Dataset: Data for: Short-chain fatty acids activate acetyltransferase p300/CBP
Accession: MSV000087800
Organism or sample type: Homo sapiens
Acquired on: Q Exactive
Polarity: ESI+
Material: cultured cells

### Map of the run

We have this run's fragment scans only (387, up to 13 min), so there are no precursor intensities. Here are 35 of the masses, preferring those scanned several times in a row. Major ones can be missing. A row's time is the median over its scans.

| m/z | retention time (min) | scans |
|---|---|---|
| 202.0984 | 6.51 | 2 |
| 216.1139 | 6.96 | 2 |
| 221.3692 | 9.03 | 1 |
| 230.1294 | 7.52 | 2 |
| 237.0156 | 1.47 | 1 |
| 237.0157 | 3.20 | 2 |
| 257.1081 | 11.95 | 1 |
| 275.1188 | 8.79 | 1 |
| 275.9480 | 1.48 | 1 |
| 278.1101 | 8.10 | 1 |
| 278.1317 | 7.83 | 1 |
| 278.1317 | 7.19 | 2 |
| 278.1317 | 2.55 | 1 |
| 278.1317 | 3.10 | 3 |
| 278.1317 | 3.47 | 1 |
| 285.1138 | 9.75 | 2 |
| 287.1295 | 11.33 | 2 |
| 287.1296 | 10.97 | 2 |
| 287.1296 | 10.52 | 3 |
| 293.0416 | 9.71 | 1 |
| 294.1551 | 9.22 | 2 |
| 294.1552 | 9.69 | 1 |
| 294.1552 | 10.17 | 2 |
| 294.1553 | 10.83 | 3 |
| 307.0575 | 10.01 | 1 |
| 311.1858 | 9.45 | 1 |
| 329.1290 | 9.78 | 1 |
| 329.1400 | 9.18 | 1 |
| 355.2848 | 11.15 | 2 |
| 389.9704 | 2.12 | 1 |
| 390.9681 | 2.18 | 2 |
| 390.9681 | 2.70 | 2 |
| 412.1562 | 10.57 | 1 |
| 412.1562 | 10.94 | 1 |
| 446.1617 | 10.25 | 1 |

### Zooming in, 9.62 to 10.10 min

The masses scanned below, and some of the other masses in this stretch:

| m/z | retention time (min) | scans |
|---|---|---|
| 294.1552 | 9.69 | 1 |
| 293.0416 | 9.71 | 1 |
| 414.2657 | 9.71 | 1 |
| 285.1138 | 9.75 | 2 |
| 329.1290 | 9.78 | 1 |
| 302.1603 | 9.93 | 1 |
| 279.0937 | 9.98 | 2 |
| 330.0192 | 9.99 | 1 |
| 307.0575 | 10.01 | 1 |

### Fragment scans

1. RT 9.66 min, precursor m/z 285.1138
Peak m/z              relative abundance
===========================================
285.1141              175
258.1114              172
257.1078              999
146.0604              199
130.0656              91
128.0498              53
Tentative composition C18H13N4+.

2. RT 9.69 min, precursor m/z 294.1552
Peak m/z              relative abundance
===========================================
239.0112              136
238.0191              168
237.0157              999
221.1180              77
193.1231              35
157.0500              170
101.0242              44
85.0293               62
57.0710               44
The ion is C12H24NO7+. This scan alone may not settle the call. Some main peaks are unassigned, so the spectrum may be mixed.

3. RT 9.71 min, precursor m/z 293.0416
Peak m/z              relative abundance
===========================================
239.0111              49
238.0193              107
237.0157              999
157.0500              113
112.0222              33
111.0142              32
Formula candidates: C12H9N2O7+ 0.34.

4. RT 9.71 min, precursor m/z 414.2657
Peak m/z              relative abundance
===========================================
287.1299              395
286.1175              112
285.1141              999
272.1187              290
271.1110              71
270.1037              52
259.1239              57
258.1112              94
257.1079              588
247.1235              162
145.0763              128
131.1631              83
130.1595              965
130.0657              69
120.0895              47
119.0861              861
Small ions: 145.0763 C9H9N2+, 130.1595 C8H20N+, 130.0657 C9H8N+, 119.0861 C9H11+.

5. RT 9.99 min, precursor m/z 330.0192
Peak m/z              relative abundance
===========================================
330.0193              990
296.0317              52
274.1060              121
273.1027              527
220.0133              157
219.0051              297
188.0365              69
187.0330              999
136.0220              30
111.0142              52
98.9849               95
Tentative composition C15H12N3S3+.
Peak formulas, by exact mass: 330.0193 C15H12N3S3+ (precursor) | 296.0317 C15H10N3S2+ (loss of H2S) | 220.0133 C10H8N2S2+• | 219.0051 C10H7N2S2+ (loss of C5H5NS) | 187.0330 C10H7N2S+ (loss of C5H5NS2)

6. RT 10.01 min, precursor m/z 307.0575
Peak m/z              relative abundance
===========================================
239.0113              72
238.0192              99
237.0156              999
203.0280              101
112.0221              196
Formula candidates: C14H15N2O2S2+ 0.29.

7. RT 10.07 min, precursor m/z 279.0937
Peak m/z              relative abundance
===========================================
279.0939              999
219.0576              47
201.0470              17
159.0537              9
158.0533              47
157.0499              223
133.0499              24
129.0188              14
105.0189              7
Tentative composition C18H16OP+.

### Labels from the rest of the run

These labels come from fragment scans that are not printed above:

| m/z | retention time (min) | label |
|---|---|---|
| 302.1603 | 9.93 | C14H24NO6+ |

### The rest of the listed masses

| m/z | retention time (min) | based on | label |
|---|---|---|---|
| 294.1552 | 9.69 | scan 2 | probably C12H24NO7+ (the spectrum may be mixed) |
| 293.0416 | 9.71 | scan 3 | not assigned |
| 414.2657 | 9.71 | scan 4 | not assigned |
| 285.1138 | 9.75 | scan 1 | tentatively C18H13N4+ |
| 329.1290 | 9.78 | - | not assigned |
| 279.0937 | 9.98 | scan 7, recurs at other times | tentatively C18H16OP+ (perhaps background, or a peak's tail) |
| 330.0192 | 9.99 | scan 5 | tentatively C15H12N3S3+ |
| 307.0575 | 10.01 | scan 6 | not assigned |